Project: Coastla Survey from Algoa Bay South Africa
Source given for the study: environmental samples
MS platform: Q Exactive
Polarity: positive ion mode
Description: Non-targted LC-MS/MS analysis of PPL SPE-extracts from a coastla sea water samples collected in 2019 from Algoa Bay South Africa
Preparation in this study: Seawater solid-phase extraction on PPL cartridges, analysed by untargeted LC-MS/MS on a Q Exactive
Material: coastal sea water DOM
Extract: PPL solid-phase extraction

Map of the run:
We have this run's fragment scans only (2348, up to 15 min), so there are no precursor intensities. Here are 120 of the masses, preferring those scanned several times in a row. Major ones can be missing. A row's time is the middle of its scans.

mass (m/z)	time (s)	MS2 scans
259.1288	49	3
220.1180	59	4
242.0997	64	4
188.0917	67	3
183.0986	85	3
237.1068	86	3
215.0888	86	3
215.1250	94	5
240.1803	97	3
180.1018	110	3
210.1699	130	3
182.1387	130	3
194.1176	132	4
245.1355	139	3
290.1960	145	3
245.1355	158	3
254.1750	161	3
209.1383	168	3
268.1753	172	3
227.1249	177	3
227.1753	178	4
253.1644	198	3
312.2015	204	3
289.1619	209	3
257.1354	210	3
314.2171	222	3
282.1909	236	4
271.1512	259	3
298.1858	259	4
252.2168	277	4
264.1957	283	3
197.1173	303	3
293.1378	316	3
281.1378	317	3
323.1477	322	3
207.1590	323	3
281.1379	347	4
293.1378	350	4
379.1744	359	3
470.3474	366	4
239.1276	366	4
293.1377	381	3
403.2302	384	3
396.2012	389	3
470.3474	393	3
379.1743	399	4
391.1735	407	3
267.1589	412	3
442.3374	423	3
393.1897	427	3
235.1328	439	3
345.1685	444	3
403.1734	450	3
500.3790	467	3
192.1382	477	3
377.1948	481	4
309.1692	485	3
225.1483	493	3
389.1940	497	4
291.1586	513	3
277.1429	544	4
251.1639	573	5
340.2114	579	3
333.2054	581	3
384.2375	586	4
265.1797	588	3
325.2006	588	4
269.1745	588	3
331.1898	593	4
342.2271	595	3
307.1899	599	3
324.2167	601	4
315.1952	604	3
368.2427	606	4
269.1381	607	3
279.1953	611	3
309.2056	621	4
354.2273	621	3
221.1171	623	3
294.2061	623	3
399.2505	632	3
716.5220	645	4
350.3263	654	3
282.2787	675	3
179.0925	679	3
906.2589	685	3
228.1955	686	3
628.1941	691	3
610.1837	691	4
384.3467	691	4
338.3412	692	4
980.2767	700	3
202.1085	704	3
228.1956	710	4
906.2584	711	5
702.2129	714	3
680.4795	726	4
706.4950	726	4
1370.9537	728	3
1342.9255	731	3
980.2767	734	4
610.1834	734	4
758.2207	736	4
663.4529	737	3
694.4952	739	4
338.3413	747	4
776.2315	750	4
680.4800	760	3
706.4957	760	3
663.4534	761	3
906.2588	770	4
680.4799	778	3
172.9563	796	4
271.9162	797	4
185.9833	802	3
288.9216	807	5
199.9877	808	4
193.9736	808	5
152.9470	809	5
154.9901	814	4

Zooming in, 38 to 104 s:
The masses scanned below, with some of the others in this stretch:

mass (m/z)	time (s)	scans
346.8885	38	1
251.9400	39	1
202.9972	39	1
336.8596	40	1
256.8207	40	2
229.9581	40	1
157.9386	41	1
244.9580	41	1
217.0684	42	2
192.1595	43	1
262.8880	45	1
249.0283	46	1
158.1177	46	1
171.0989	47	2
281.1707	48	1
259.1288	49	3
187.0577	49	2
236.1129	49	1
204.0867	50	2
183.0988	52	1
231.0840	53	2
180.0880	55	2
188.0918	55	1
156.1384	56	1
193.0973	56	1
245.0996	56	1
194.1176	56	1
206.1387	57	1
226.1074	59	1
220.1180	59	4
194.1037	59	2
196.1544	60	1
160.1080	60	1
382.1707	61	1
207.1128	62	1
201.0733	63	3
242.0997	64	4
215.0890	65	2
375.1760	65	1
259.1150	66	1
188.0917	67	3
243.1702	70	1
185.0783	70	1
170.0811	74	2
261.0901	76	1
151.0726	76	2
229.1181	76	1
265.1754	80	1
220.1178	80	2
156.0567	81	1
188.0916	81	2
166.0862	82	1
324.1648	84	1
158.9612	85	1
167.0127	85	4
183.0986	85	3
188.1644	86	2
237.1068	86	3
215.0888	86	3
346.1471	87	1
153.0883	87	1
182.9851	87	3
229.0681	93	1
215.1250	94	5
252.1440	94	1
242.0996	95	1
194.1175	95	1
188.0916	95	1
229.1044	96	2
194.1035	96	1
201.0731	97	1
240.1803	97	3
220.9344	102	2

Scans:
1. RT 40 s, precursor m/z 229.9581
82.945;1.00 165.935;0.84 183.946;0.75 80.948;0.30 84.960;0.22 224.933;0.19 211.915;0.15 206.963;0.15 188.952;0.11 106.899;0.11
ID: Likely inorganic or metal-containing ion. Estimated probability 0.80.

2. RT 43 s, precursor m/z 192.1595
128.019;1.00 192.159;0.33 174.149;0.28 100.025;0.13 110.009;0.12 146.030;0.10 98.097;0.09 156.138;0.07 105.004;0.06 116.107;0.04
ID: Ion formula C9H22NO3+; adduct and structure open. Much of the strong signal is not assigned to this ion.

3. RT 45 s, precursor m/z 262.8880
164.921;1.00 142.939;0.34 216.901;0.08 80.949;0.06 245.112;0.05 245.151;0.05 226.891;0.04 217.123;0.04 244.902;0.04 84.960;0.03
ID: Likely inorganic or metal-containing ion. Estimated probability 0.80.

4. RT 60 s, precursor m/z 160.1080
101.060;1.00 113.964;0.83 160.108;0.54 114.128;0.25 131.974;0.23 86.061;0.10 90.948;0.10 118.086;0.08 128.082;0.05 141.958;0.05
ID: Likely inorganic or metal-containing ion. A better scan would help confirm this. Estimated probability 0.78.

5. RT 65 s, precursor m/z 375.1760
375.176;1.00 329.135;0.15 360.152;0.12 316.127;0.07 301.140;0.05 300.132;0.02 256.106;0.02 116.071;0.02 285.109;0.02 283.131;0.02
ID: Mass differences fit C2H6O to 329.135. Low-mass fragments fit 116.071 C5H10NO2+. No formula scored well. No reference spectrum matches.

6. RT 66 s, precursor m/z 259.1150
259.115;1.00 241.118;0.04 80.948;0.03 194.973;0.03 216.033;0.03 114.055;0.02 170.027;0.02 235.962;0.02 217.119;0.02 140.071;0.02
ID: Low-mass fragments fit 114.055 C5H8NO2+. No formula scored well. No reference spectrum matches.

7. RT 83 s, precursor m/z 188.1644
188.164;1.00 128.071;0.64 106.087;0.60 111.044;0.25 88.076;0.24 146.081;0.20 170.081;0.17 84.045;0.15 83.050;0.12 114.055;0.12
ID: C10H22NO2+; most likely C10H21NO2 as [M+H]+. No structure assigned.

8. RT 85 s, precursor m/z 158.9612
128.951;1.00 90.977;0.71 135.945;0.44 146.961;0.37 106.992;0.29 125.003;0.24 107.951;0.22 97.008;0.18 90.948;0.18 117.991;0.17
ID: Probably not a sample metabolite as such: iron adduct ion, FeC3H5NO3+. A better scan would help confirm this. Estimated probability 0.95.

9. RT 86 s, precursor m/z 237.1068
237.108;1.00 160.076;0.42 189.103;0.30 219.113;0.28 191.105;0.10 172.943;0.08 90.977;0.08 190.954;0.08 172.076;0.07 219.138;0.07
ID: Ion formula C7H14N6NaO2+; adduct and structure open. This ion alone may not settle the call.

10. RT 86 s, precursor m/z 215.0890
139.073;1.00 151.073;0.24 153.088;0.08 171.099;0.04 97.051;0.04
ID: C8H16NaO5+; most likely C8H16O5 as [M+Na]+. No structure assigned. A better scan would help confirm this. Estimated probability 0.76.
Peak formulas, by exact mass:
  m/z 171.099 C7H16NaO3+ (CO2 lost)
  m/z 153.088 C7H14NaO2+ (CH2O3 lost)
  m/z 151.073 C7H12NaO2+ (CH2O2 + H2O lost)
  m/z 139.073 C6H12NaO2+ (C2H4O3 lost)

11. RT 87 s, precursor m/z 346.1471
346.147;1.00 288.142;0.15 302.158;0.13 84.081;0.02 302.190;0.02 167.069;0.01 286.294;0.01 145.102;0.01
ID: C13H25NNaO8+; most likely C13H25NO8 as [M+Na]+. No structure assigned. This ion alone may not settle the call. Estimated probability 0.72.
Peak formulas, by exact mass:
  m/z 346.147 C13H25NNaO8+ precursor
  m/z 302.158 C12H25NNaO6+ (CO2 lost)
  m/z 288.142 C11H23NNaO6+ (C2H2O2 lost)
  m/z 167.069 C7H12NaO3+ (C6H13NO5 lost)
  m/z 145.102 C11H13+
  m/z 84.081 C5H10N+

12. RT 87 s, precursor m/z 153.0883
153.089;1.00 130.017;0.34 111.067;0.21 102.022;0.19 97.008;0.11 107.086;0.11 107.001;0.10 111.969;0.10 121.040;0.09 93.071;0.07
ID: Tentative composition C5H9N6+. May be an in-source fragment.

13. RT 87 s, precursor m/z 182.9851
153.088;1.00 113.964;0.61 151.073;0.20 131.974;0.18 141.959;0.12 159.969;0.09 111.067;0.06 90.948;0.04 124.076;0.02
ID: Probably not a sample metabolite as such: iron adduct ion, FeC5H7N2O2+. Estimated probability 0.71.

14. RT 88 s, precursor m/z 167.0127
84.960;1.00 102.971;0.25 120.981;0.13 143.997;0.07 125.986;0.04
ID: Likely inorganic or metal-containing ion. Estimated probability 0.80.

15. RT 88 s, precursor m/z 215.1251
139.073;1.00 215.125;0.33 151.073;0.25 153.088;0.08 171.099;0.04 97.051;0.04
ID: Tentatively 2-N,4-N-bis(methoxymethyl)-1,3,5-triazine-2,4,6-triamine, COCNc1nc(N)nc(NCOC)n1 or a related isomer (C7H14N6O2, [M+H]+). Estimated probability 0.51.

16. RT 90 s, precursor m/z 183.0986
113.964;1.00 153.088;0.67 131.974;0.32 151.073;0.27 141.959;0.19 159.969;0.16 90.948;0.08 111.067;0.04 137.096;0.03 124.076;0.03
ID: Tentative composition C6H11N6O+. This ion alone may not settle the call. Much of the strong signal is not assigned to this ion.

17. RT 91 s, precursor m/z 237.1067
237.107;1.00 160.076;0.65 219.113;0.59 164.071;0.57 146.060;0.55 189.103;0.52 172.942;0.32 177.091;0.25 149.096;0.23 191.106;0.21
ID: Ion formula C7H14N6NaO2+; adduct and structure open. This ion alone may not settle the call.

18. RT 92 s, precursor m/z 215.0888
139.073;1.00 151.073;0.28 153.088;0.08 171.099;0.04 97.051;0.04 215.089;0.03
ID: C8H16NaO5+; most likely C8H16O5 as [M+Na]+. No structure assigned. A better scan would help confirm this. Estimated probability 0.76.
Peak formulas, by exact mass:
  m/z 215.089 C8H16NaO5+ precursor
  m/z 153.088 C7H14NaO2+ (CH2O3 lost)
  m/z 151.073 C7H12NaO2+ (CH2O2 + H2O lost)
  m/z 139.073 C6H12NaO2+ (C2H4O3 lost)

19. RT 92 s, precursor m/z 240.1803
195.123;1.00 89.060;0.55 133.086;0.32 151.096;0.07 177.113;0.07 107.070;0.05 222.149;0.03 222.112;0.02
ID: [M+NH4]+ of C10H22O5, probably 3,6,9,12-Tetraoxatetradecan-1-ol, CCOCCOCCOCCOCCO. Estimated probability 0.72. Class: Organooxygen compounds.
Peak formulas, by exact mass:
  m/z 195.123 C8H19O5+ (C2H7N lost)
  m/z 177.113 C8H17O4+
  m/z 151.096 C6H15O4+ (piece *OCCOCCOCCO)
  m/z 107.070 C4H11O3+ (piece *OCCOCCO)
  m/z 89.060 C4H9O2+
Chance of each structure for C10H22O5 [M+NH4]+:
  3,6,9,12-Tetraoxatetradecan-1-ol, CCOCCOCCOCCOCCO (72%)
  not listed (28%)

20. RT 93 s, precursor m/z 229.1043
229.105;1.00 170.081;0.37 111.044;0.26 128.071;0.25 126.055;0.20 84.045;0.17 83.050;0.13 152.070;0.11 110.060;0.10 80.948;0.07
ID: Tentative composition C9H18NaO5+. The call may need more than this one scan.

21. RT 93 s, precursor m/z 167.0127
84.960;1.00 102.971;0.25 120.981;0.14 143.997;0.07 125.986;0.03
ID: Likely inorganic or metal-containing ion. Estimated probability 0.80.

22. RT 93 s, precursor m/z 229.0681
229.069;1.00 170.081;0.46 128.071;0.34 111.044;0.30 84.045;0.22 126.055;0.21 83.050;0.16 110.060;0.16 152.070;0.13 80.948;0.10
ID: Low-mass fragments fit 126.055 C6H8NO2+, 110.060 C6H8NO+, 83.050 C5H7O+. No formula scored well. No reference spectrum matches.

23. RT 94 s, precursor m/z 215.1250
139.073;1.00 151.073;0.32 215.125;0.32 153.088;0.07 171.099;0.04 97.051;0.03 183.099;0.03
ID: Tentatively 2-N,4-N-bis(methoxymethyl)-1,3,5-triazine-2,4,6-triamine, COCNc1nc(N)nc(NCOC)n1 or a related isomer (C7H14N6O2, [M+H]+). Estimated probability 0.51.

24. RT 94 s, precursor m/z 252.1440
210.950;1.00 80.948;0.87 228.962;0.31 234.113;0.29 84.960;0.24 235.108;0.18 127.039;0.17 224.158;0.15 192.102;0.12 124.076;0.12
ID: Tentative composition C10H22NO6+. The call may need more than this one scan.

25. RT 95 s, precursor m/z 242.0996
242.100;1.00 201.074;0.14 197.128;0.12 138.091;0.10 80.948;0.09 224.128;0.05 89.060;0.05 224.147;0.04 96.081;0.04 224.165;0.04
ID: Tentative composition C9H17NNaO5+.

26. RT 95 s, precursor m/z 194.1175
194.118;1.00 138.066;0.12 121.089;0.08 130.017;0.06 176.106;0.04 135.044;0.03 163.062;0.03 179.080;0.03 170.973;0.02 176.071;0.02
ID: C11H16NO2+; most likely C11H15NO2 as [M+H]+. No structure assigned.

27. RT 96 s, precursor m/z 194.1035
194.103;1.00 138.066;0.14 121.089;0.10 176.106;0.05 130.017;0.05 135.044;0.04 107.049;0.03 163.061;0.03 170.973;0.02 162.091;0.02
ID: Tentative composition C8H12N5O+. A better scan would help confirm this.

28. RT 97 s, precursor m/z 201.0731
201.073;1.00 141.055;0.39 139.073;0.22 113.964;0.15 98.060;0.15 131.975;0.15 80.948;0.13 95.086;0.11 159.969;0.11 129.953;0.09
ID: Tentative composition C7H14NaO5+. A better scan would help confirm this.

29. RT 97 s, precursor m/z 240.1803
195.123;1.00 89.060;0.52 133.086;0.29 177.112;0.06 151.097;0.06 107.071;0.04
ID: [M+NH4]+ of C10H22O5, probably 3,6,9,12-Tetraoxatetradecan-1-ol, CCOCCOCCOCCOCCO. Estimated probability 0.73. Class: Organooxygen compounds.
Peak formulas, by exact mass:
  m/z 195.123 C8H19O5+ (C2H7N lost)
  m/z 177.112 C8H17O4+
  m/z 151.097 C6H15O4+ (piece *OCCOCCOCCO)
  m/z 107.071 C4H11O3+ (piece *OCCOCCO)
  m/z 89.060 C4H9O2+
Chance of each structure for C10H22O5 [M+NH4]+:
  3,6,9,12-Tetraoxatetradecan-1-ol, CCOCCOCCOCCOCCO (73%)
  not listed (27%)

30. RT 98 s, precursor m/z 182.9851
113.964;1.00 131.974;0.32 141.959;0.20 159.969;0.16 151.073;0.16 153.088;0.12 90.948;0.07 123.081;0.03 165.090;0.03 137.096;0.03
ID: Probably not a sample metabolite as such: iron adduct ion, FeC5H7N2O2+. A better scan would help confirm this. Estimated probability 0.84.

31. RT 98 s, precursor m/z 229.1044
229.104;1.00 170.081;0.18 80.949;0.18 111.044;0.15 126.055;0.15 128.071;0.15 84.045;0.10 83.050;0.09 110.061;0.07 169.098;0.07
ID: No formula scored well. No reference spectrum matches.

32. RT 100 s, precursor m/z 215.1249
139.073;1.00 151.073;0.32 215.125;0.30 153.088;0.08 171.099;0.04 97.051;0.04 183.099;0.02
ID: Tentatively 2-N,4-N-bis(methoxymethyl)-1,3,5-triazine-2,4,6-triamine, COCNc1nc(N)nc(NCOC)n1 or a related isomer (C7H14N6O2, [M+H]+). Estimated probability 0.51.

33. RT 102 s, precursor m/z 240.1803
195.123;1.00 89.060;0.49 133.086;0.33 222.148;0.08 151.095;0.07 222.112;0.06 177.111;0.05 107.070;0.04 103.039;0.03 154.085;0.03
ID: C10H26NO5+; most likely C10H22O5 as [M+NH4]+. No structure assigned. Estimated probability 0.78. Class: Organooxygen compounds. A better scan would help confirm this.
Peak formulas, by exact mass:
  m/z 195.123 C8H19O5+ (C2H7N lost)
  m/z 89.060 C4H9O2+
Chance of each structure for C10H22O5 [M+NH4]+:
  3,6,9,12-Tetraoxatetradecan-1-ol, CCOCCOCCOCCOCCO (35%)
  not listed (65%)

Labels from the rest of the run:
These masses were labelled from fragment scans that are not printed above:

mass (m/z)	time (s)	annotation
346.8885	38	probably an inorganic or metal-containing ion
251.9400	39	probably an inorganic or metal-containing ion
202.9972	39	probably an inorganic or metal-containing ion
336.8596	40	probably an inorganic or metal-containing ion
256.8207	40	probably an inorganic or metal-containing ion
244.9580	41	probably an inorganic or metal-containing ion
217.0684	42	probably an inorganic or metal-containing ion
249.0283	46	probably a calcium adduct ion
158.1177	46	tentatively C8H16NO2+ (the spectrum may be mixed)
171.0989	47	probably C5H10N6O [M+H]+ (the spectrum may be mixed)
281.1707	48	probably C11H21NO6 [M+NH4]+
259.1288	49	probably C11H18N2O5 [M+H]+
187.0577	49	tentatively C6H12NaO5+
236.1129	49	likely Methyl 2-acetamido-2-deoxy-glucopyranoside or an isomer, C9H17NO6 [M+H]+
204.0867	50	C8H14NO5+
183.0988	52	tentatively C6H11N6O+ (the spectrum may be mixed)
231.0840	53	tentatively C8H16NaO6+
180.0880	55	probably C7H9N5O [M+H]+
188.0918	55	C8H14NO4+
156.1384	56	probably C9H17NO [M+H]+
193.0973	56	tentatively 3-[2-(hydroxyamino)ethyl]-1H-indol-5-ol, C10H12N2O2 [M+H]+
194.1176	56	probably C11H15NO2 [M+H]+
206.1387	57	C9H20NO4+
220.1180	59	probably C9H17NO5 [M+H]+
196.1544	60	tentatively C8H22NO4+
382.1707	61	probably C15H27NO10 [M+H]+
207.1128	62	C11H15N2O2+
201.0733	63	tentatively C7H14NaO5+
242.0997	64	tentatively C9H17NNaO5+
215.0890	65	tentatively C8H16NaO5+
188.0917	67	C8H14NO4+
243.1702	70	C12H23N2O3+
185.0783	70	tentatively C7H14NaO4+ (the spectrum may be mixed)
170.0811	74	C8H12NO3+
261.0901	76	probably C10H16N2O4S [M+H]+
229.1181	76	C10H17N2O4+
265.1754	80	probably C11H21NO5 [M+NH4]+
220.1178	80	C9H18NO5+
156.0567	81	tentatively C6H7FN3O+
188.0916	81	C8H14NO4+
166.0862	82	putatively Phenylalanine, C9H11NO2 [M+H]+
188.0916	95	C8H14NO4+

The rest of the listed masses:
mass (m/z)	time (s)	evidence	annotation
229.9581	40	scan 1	probably an inorganic or metal-containing ion
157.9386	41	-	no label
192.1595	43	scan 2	probably C9H22NO3+ (the spectrum may be mixed)
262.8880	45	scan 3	probably an inorganic or metal-containing ion
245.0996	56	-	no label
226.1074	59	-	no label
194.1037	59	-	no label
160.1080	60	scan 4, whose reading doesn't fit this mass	no label
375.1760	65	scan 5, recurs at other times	no label (perhaps background, or a peak's tail)
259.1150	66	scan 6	no label
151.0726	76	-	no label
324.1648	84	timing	probably [M+H]+ of the molecule that gives 346.1471 (C13H25NO8)
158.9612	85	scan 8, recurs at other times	probably an iron adduct ion (perhaps background, or a peak's tail)
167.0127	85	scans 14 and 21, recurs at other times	probably an inorganic or metal-containing ion (perhaps background, or a peak's tail)
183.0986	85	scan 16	tentatively C6H11N6O+ (the spectrum may be mixed)
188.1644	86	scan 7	probably C10H21NO2 [M+H]+
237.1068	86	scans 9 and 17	probably C7H14N6NaO2+
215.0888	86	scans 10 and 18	probably C8H16O5 [M+Na]+
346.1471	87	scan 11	probably C13H25NO8 [M+Na]+
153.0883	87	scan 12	tentatively C5H9N6+
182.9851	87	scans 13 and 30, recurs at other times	probably an iron adduct ion (perhaps background, or a peak's tail)
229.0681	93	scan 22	no label
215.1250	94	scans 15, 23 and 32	tentatively 2-N,4-N-bis(methoxymethyl)-1,3,5-triazine-2,4,6-triamine or an isomer, C7H14N6O2 [M+H]+, usually a lab contaminant
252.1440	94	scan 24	tentatively C10H22NO6+
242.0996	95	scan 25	tentatively C9H17NNaO5+
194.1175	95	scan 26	probably C11H15NO2 [M+H]+
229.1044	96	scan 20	tentatively C9H18NaO5+
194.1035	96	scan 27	tentatively C8H12N5O+
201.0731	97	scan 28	tentatively C7H14NaO5+
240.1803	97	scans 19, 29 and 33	likely 3,6,9,12-Tetraoxatetradecan-1-ol, C10H22O5 [M+NH4]+, usually a lab contaminant
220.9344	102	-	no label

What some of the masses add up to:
- At 87 s, 2 masses probably come from one molecule, C13H25NO8: 346.1471 [M+Na]+ and 324.1648 [M+H]+.